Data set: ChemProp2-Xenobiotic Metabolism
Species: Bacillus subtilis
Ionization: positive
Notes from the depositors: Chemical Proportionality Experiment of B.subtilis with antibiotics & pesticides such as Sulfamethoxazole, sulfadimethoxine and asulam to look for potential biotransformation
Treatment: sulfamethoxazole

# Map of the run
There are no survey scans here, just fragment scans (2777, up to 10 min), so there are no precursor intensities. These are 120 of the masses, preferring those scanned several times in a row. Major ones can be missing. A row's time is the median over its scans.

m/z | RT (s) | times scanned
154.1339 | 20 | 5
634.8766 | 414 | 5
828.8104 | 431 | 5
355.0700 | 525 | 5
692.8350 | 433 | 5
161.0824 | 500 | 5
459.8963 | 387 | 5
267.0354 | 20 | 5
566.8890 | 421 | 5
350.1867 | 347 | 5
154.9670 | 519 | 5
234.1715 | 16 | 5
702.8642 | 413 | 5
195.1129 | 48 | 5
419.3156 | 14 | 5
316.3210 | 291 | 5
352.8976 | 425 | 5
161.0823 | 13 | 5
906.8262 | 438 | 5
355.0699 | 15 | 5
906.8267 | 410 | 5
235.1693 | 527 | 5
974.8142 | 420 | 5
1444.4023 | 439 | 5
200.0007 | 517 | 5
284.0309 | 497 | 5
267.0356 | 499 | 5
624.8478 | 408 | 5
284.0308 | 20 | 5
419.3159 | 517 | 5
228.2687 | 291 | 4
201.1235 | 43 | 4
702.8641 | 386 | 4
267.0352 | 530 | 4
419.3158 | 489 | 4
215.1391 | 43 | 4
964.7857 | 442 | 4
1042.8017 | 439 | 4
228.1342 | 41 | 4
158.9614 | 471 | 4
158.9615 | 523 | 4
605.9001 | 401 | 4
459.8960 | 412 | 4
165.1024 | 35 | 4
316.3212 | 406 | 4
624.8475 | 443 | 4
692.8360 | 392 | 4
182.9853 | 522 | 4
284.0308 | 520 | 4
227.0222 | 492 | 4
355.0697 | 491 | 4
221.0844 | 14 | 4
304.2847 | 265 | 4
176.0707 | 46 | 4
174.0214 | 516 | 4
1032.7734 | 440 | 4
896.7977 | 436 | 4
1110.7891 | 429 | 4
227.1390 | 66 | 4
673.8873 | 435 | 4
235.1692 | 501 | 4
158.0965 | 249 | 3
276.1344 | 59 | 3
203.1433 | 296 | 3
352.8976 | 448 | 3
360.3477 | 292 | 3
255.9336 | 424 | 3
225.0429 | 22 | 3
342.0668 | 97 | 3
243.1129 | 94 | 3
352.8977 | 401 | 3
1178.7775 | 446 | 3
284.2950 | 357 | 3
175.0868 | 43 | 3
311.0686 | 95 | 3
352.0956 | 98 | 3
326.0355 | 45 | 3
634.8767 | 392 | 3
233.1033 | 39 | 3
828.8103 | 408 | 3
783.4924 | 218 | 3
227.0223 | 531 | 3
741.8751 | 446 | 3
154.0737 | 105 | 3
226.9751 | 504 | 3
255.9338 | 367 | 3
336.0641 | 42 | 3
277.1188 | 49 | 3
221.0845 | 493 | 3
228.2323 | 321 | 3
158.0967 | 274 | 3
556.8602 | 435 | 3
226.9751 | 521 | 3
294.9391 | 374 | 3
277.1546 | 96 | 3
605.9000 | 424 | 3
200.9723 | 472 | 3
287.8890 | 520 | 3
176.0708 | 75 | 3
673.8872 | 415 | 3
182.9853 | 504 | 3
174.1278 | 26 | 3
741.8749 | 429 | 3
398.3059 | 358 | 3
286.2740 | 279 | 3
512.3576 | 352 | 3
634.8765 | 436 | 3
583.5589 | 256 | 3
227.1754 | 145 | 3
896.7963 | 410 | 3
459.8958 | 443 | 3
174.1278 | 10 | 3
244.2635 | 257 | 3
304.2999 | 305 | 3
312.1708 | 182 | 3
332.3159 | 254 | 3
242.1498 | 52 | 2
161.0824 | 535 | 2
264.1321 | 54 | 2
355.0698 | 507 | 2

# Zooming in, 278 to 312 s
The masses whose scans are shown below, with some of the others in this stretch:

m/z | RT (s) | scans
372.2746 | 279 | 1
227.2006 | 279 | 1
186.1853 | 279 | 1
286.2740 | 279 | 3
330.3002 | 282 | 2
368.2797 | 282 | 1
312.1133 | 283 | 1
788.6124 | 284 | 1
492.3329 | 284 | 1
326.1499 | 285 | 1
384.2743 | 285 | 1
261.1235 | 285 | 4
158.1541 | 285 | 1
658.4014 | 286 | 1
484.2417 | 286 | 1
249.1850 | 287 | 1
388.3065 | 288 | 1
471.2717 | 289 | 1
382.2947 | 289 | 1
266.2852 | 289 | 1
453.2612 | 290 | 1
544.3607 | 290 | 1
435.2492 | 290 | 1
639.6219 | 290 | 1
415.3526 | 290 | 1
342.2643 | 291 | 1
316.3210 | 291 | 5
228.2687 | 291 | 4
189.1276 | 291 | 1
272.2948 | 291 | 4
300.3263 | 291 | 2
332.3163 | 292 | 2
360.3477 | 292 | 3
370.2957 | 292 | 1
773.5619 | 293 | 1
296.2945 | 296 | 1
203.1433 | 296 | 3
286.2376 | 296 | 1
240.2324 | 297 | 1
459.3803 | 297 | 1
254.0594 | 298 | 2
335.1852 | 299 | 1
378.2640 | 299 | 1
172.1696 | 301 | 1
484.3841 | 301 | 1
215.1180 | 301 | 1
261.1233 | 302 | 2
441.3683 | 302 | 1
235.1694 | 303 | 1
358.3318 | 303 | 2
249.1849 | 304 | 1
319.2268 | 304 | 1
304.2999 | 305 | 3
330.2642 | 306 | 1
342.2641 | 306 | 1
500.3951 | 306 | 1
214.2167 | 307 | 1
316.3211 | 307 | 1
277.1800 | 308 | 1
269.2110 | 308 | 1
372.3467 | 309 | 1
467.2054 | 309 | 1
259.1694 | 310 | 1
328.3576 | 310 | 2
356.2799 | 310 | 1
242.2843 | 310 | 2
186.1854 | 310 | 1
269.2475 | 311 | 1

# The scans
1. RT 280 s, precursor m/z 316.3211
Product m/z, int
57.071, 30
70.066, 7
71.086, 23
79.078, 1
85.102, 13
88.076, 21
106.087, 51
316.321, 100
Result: The ion is C19H42NO2+.
Fragment ions:
57.071 C4H9+
71.086 C5H11+
85.102 C6H13+
316.321 precursor

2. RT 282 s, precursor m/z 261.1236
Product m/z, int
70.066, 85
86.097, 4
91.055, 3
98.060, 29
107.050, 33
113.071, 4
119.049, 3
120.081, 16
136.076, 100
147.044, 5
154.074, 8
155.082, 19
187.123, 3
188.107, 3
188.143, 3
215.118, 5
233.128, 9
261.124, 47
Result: Putatively cyclo(tyrosyl-prolyl) (C14H16N2O3, [M+H]+): O=C1C(Cc2ccc(O)cc2)N=C(O)C2CCCN12.
Fragment ions:
70.066 C4H8N+ pyrrolinium (proline/pyrrolidine immonium)
98.060 C5H8NO+
107.050 C7H7O+ hydroxybenzyl
113.071 C5H9N2O+
119.049 C8H7O+
136.076 C8H10NO+ tyrosine immonium
147.044 C9H7O2+
155.082 C7H11N2O2+ (piece *C1N=C(O)C2CCCN2C1=O)
188.107 C12H14NO+
233.128 C13H17N2O2+
261.124 precursor

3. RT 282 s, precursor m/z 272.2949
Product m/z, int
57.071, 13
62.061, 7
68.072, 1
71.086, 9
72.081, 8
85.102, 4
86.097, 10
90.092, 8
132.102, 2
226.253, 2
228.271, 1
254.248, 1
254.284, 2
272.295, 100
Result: The ion is C17H38NO+. Possibly formed in the source.
Fragment ions:
57.071 C4H9+
62.061 C2H8NO+
71.086 C5H11+
72.081 C4H10N+
85.102 C6H13+
86.097 C5H12N+
90.092 C4H12NO+
226.253 C15H32N+
254.284 C17H36N+
272.295 precursor

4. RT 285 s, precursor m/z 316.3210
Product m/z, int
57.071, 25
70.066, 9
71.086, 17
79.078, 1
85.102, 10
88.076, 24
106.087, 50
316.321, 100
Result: The ion is C19H42NO2+.
Fragment ions:
57.071 C4H9+
71.086 C5H11+
85.102 C6H13+
316.321 precursor

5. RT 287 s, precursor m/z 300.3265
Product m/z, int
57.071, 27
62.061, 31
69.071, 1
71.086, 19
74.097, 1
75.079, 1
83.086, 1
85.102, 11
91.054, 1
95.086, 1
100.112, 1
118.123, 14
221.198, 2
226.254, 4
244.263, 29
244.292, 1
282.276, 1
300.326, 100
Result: Likely formula C19H41NO ([M+H]+, ion C19H42NO+). Class: Organonitrogen compounds.
Fragment ions:
57.071 C4H9+
62.061 C2H8NO+
69.071 C5H9+
71.086 C5H11+
85.102 C6H13+
100.112 C6H14N+
118.123 C6H16NO+
226.254 C15H32N+
244.263 C15H34NO+
300.326 precursor

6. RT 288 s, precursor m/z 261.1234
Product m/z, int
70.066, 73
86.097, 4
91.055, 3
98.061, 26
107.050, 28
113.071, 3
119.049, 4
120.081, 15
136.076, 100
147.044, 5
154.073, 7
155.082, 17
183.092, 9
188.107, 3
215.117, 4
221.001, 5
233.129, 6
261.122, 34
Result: Neutral formula C14H16N2O3 ([M+H]+); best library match cyclo(tyrosyl-prolyl), SMILES O=C1C(Cc2ccc(O)cc2)N=C(O)C2CCCN12. Class: Carboxylic acids and derivatives.
Fragment ions:
70.066 C4H8N+ pyrrolinium (proline/pyrrolidine immonium)
98.061 C5H8NO+
107.050 C7H7O+ hydroxybenzyl
113.071 C5H9N2O+
119.049 C8H7O+
136.076 C8H10NO+ tyrosine immonium
147.044 C9H7O2+
155.082 C7H11N2O2+ (piece *C1N=C(O)C2CCCN2C1=O)
188.107 C12H14NO+
233.129 C13H17N2O2+
261.122 precursor

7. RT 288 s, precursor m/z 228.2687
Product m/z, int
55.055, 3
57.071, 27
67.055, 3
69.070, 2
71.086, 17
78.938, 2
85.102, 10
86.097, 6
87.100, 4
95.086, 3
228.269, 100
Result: The ion is C15H34N+. Class: Organonitrogen compounds.
Fragment ions:
55.055 C4H7+
57.071 C4H9+
69.070 C5H9+
71.086 C5H11+
85.102 C6H13+
86.097 C5H12N+
228.269 precursor

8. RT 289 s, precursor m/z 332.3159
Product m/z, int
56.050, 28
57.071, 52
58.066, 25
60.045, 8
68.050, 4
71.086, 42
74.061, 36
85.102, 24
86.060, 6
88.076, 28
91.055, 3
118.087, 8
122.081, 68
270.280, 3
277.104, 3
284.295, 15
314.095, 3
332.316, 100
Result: The ion is C19H42NO3+. Class: Organonitrogen compounds.
Fragment ions:
56.050 C3H6N+
57.071 C4H9+
58.066 C3H8N+
60.045 C2H6NO+
68.050 C4H6N+
71.086 C5H11+
74.061 C3H8NO+
85.102 C6H13+
86.060 C4H8NO+
88.076 C4H10NO+
91.055 C7H7+
118.087 C5H12NO2+
122.081 C4H12NO3+
270.280 C17H36NO+
284.295 C18H38NO+
332.316 precursor
Chance of each structure for C19H42NO3 [M]+:
CCCCCCCCCCCCCCC[N+](O)(CCO)CCO (in silico): 0.15
none of these: 0.85

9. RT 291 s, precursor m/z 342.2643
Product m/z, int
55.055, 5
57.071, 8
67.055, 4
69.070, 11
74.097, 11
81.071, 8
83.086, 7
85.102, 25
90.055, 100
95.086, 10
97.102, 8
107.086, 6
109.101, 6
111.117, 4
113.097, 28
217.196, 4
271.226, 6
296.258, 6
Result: The ion is C19H36NO4+. Class: Carboxylic acids and derivatives.
Fragment ions:
55.055 C4H7+
57.071 C4H9+
67.055 C5H7+
69.070 C5H9+
74.097 C4H12N+
81.071 C6H9+
83.086 C6H11+
85.102 C6H13+
90.055 C3H8NO2+
95.086 C7H11+
97.102 C7H13+
107.086 C8H11+
109.101 C8H13+
113.097 C7H13O+
271.226 C16H31O3+

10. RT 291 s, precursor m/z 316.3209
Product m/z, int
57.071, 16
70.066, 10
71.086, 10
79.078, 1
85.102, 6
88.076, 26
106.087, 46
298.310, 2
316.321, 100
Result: The ion is C19H42NO2+.
Fragment ions:
57.071 C4H9+
71.086 C5H11+
85.102 C6H13+
316.321 precursor

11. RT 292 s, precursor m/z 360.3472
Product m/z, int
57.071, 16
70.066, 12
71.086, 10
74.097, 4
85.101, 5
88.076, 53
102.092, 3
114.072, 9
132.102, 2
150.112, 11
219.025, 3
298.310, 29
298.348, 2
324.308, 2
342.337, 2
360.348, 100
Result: Ion formula probably C21H46NO3+.
Fragment ions:
57.071 C4H9+
70.066 C4H8N+
71.086 C5H11+
74.097 C4H12N+
85.101 C6H13+
88.076 C4H10NO+
102.092 C5H12NO+
132.102 C6H14NO2+
150.112 C6H16NO3+
298.310 C19H40NO+
342.337 C21H44NO2+
360.348 precursor

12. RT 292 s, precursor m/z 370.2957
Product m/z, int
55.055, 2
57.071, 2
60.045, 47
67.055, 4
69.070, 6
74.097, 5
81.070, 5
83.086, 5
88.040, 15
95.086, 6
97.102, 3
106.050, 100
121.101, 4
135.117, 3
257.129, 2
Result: The ion is C21H40NO4+. Class: Carboxylic acids and derivatives.
Fragment ions:
60.045 C2H6NO+
69.070 C5H9+
74.097 C4H12N+
81.070 C6H9+
83.086 C6H11+
88.040 C3H6NO2+
95.086 C7H11+
106.050 C3H8NO3+

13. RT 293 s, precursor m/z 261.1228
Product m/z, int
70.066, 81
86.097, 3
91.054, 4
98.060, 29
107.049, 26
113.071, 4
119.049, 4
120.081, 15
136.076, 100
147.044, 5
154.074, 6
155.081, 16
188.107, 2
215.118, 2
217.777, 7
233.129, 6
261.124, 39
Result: [M+H]+, C14H16N2O3, O=C1C(Cc2ccc(O)cc2)N=C(O)C2CCCN12, cyclo(tyrosyl-prolyl) [level 2]. Belongs to Organic acids and derivatives / Carboxylic acids and derivatives.
Fragment ions:
70.066 C4H8N+ pyrrolinium (proline/pyrrolidine immonium)
98.060 C5H8NO+
107.049 C7H7O+ hydroxybenzyl
113.071 C5H9N2O+
119.049 C8H7O+
136.076 C8H10NO+ tyrosine immonium
147.044 C9H7O2+
155.081 C7H11N2O2+ (piece *C1N=C(O)C2CCCN2C1=O)
188.107 C12H14NO+
233.129 C13H17N2O2+
261.124 precursor

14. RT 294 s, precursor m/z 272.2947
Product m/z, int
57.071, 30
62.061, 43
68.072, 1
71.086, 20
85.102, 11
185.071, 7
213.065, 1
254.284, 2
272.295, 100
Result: Likely formula C17H37NO ([M+H]+, ion C17H38NO+).
Fragment ions:
57.071 C4H9+
62.061 C2H8NO+
71.086 C5H11+
85.102 C6H13+
254.284 C17H36N+
272.295 precursor
Chance of each structure for C17H37NO [M+H]+:
CCCCCCCCCCCCCC(C)NCCO (in silico): 0.12
2-pentadecoxyethanamine, CCCCCCCCCCCCCCCOCCN: 0.10
none of these: 0.78

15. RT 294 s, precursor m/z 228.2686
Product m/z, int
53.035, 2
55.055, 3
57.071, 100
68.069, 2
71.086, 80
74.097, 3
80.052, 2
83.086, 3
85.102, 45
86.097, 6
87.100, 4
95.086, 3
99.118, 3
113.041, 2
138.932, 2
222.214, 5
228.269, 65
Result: The ion is C15H34N+. Class: Organonitrogen compounds.
Fragment ions:
57.071 C4H9+
71.086 C5H11+
85.102 C6H13+
86.097 C5H12N+
228.269 precursor

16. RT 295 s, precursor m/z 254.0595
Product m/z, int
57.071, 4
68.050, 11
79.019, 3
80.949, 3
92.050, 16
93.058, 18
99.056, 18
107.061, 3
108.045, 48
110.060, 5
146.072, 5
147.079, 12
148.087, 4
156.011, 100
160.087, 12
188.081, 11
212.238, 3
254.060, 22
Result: Likely formula C10H11N3O3S ([M+H]+, ion C10H12N3O3S+). Class: Benzene and substituted derivatives.
Fragment ions:
68.050 C4H6N+
92.050 C6H6N+
93.058 C6H7N+•
99.056 C4H7N2O+
108.045 C6H6NO+
110.060 C6H8NO+
146.072 C8H8N3+
147.079 C8H9N3+•
156.011 C6H6NO2S+
160.087 C9H10N3+
188.081 C10H10N3O+
254.060 precursor

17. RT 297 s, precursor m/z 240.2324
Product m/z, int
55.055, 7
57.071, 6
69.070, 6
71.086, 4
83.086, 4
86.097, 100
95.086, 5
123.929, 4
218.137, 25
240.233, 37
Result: The ion is C15H30NO+.
Fragment ions:
55.055 C4H7+
57.071 C4H9+
69.070 C5H9+
86.097 C5H12N+
95.086 C7H11+
240.233 precursor

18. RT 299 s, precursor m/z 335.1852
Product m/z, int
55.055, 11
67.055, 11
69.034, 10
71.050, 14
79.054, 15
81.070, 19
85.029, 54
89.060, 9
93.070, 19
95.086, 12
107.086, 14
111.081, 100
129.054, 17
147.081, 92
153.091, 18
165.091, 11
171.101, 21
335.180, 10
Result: The ion is C19H27O5+.
Fragment ions:
55.055 C4H7+
67.055 C5H7+
69.034 C4H5O+
71.050 C4H7O+
79.054 C6H7+
81.070 C6H9+
85.029 C4H5O2+
93.070 C7H9+
95.086 C7H11+
107.086 C8H11+
111.081 C7H11O+
129.054 C6H9O3+
147.081 C10H11O+
153.091 C9H13O2+
165.091 C10H13O2+
171.101 C9H15O3+

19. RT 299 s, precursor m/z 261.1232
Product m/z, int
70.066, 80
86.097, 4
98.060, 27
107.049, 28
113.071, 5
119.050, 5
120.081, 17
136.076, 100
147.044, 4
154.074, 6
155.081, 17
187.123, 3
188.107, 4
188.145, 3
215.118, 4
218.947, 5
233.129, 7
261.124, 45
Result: Level 2: cyclo(tyrosyl-prolyl) | C14H16N2O3 | [M+H]+ | Oc1ccc(CC2N=C(O)C3CCCN3C2=O)cc1. Belongs to Organic acids and derivatives / Carboxylic acids and derivatives.
Fragment ions:
70.066 C4H8N+ pyrrolinium (proline/pyrrolidine immonium)
98.060 C5H8NO+
107.049 C7H7O+ hydroxybenzyl
113.071 C5H9N2O+
119.050 C8H7O+
136.076 C8H10NO+ tyrosine immonium
147.044 C9H7O2+
155.081 C7H11N2O2+ (piece *C1N=C(O)C2CCCN2C1=O)
188.107 C12H14NO+
233.129 C13H17N2O2+
261.124 precursor

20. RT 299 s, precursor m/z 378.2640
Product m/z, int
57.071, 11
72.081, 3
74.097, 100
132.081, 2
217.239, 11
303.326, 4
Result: The ion is C22H36NO4+.
Fragment ions:
57.071 C4H9+
74.097 C4H12N+
Chance of each structure for C22H35NO4 [M+H]+:
p-nitrophenyl palmitate, CCCCCCCCCCCCCCCC(=O)Oc1ccc([N+](=O)[O-])cc1: 0.08
pentadecyl 4-nitrobenzoate, CCCCCCCCCCCCCCCOC(=O)c1ccc([N+](=O)[O-])cc1: 0.03
none of these: 0.89

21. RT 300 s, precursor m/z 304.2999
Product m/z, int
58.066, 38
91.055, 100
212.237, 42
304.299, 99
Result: [M]+ of C21H38N: Benzododecinium, CCCCCCCCCCCC[N+](C)(C)Cc1ccccc1, or an isomer much like it. Class: Benzene and substituted derivatives.
Fragment ions:
58.066 C3H8N+
91.055 C7H7+
212.237 C14H30N+
304.299 precursor

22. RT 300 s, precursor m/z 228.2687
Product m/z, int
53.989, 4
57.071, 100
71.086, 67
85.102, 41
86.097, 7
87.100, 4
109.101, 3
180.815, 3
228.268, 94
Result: The ion is C15H34N+. Class: Organonitrogen compounds.
Fragment ions:
57.071 C4H9+
71.086 C5H11+
85.102 C6H13+
86.097 C5H12N+
228.268 precursor

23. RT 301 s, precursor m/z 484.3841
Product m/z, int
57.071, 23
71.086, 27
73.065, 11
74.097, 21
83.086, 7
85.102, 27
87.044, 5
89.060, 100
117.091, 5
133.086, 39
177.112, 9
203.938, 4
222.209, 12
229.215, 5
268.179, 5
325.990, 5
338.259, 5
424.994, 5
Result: The ion is C24H54NO8+. Class: Organooxygen compounds.
Fragment ions:
57.071 C4H9+
71.086 C5H11+
73.065 C4H9O+
83.086 C6H11+
85.102 C6H13+
87.044 C4H7O2+
89.060 C4H9O2+
117.091 C6H13O2+
133.086 C6H13O3+
177.112 C8H17O4+

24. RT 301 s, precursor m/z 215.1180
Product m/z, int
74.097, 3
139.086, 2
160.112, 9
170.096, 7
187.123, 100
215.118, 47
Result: The ion is C13H15N2O+.
Fragment ions:
160.112 C11H14N+
170.096 C12H12N+
187.123 C12H15N2+
215.118 precursor

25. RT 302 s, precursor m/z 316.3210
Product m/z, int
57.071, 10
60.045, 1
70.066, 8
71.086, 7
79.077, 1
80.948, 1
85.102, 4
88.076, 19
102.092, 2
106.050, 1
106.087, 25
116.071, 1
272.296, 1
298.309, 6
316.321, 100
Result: The ion is C19H42NO2+.
Fragment ions:
57.071 C4H9+
71.086 C5H11+
85.102 C6H13+
316.321 precursor

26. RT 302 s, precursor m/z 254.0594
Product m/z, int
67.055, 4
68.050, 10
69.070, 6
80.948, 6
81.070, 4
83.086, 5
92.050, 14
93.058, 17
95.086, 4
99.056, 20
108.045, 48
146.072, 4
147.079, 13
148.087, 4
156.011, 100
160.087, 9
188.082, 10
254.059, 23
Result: Likely formula C10H11N3O3S ([M+H]+, ion C10H12N3O3S+).
Fragment ions:
68.050 C4H6N+
69.070 C5H9+
92.050 C6H6N+
93.058 C6H7N+•
95.086 C7H11+
99.056 C4H7N2O+
108.045 C6H6NO+
146.072 C8H8N3+
147.079 C8H9N3+•
148.087 C8H10N3+
156.011 C6H6NO2S+
160.087 C9H10N3+
188.082 C10H10N3O+
254.059 precursor

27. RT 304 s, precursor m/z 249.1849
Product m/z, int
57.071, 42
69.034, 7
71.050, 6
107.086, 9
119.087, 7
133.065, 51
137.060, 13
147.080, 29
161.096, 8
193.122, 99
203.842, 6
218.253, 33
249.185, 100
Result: Likely formula C16H24O2 ([M+H]+, ion C16H25O2+).
Fragment ions:
57.071 C4H9+
69.034 C4H5O+
71.050 C4H7O+
107.086 C8H11+
119.087 C9H11+
133.065 C9H9O+
137.060 C8H9O2+
147.080 C10H11O+
161.096 C11H13O+
193.122 C12H17O2+
249.185 precursor
Chance of each structure for C16H24O2 [M+H]+:
3',5'-Bis(tert-butyl)-4'-hydroxyacetophenone, CC(=O)c1cc(C(C)(C)C)c(O)c(C(C)(C)C)c1: 0.41
1-(3,5-dibutyl-4-hydroxyphenyl)ethanone, CCCCc1cc(C(C)=O)cc(CCCC)c1O: 0.03
none of these: 0.56

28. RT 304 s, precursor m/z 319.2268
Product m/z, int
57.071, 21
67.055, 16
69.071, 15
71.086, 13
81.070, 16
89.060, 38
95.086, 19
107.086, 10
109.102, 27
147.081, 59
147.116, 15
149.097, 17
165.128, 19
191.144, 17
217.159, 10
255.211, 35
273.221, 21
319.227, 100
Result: The ion is C20H31O3+.
Fragment ions:
57.071 C4H9+
67.055 C5H7+
69.071 C5H9+
71.086 C5H11+
81.070 C6H9+
95.086 C7H11+
107.086 C8H11+
109.102 C8H13+
147.081 C10H11O+
147.116 C11H15+
149.097 C10H13O+
165.128 C11H17O+
191.144 C13H19O+
217.159 C15H21O+
255.211 C19H27+
273.221 C19H29O+
319.227 precursor

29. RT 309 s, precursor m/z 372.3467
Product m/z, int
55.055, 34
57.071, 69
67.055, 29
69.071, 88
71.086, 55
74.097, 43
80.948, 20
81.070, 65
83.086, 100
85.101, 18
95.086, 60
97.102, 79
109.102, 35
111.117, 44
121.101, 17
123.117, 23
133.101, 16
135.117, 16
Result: The ion is C22H46NO3+.
Fragment ions:
55.055 C4H7+
57.071 C4H9+
67.055 C5H7+
69.071 C5H9+
71.086 C5H11+
81.070 C6H9+
83.086 C6H11+
85.101 C6H13+
95.086 C7H11+
97.102 C7H13+
109.102 C8H13+
111.117 C8H15+
121.101 C9H13+
123.117 C9H15+
133.101 C10H13+
135.117 C10H15+

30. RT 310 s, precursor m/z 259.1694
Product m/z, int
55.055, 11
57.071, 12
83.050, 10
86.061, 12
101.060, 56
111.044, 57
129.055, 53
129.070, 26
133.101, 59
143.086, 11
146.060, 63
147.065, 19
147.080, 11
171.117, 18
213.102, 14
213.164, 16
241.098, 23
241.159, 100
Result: The ion is C17H23O2+.
Fragment ions:
55.055 C4H7+
57.071 C4H9+
83.050 C5H7O+
101.060 C5H9O2+
111.044 C6H7O2+
129.070 C10H9+
133.101 C10H13+
143.086 C11H11+
147.080 C10H11O+
171.117 C13H15+
213.164 C16H21+
241.159 C17H21O+
Chance of each structure for C17H22O2 [M+H]+:
Cicutoxin, CCCC(O)C=CC=CC=CC#CC#CCCCO: 0.07
none of these: 0.93

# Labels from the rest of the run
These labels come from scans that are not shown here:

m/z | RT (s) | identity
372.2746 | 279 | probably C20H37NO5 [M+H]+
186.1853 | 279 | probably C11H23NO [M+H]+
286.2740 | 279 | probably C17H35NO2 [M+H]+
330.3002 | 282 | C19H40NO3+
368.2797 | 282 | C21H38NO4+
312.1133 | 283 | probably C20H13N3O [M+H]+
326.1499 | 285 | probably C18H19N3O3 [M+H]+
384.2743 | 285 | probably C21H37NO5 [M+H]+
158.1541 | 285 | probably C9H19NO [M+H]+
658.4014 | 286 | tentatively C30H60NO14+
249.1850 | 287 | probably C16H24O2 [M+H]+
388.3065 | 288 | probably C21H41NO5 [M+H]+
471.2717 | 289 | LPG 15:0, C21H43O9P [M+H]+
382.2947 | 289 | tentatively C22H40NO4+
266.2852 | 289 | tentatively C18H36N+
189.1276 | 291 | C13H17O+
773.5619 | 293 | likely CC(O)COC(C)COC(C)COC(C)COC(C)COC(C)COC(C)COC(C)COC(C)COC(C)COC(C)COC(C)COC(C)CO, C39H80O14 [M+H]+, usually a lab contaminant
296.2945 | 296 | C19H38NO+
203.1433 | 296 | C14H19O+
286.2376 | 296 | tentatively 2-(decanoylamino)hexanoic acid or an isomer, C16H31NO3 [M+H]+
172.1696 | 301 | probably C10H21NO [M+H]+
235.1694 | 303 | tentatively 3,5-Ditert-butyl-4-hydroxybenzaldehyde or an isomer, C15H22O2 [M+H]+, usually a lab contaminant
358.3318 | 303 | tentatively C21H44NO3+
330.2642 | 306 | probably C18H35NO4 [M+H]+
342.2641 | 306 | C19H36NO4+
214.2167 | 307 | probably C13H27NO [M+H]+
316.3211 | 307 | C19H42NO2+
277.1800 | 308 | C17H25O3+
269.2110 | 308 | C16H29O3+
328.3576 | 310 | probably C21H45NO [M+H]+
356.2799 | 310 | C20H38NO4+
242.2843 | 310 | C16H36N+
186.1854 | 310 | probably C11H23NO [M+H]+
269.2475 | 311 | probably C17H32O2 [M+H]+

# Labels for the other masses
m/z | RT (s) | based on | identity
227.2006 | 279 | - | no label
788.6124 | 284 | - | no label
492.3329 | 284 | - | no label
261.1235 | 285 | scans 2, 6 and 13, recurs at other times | putatively cyclo(tyrosyl-prolyl), C14H16N2O3 [M+H]+ (perhaps background, or a peak's tail)
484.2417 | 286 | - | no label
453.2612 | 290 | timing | probably [M+H-H2O]+ of the molecule that gives 471.2717 (LPG 15:0)
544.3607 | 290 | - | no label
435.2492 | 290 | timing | probably [M+H-2H2O]+ of the molecule that gives 471.2717 (LPG 15:0)
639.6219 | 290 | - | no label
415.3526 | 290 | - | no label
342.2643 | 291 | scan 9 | C19H36NO4+
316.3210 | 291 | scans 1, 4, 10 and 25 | C19H42NO2+
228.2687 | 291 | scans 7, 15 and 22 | C15H34N+
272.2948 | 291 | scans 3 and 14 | probably C17H37NO [M+H]+
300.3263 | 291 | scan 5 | probably C19H41NO [M+H]+
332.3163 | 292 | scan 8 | C19H42NO3+
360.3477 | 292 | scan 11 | tentatively C21H46NO3+
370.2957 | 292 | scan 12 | C21H40NO4+
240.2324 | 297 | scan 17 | C15H30NO+
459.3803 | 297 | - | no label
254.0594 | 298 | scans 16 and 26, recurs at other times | probably C10H11N3O3S [M+H]+ (perhaps background, or a peak's tail)
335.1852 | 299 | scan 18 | C19H27O5+
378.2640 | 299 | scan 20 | C22H36NO4+
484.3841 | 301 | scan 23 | C24H54NO8+
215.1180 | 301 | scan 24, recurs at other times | C13H15N2O+ (perhaps background, or a peak's tail)
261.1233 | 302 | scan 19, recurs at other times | putatively cyclo(tyrosyl-prolyl), C14H16N2O3 [M+H]+ (perhaps background, or a peak's tail)
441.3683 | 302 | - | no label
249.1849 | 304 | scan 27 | probably C16H24O2 [M+H]+
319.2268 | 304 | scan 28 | C20H31O3+
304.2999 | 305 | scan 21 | Benzododecinium or an isomer, C21H38N [M]+, usually a lab contaminant
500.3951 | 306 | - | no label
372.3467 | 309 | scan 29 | C22H46NO3+
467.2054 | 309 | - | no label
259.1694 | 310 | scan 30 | C17H23O2+

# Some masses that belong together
- At 289 s, 3 masses probably come from one molecule, LPG 15:0 (C21H43O9P): 471.2717 [M+H]+, 453.2612 [M+H-H2O]+ and 435.2492 [M+H-2H2O]+.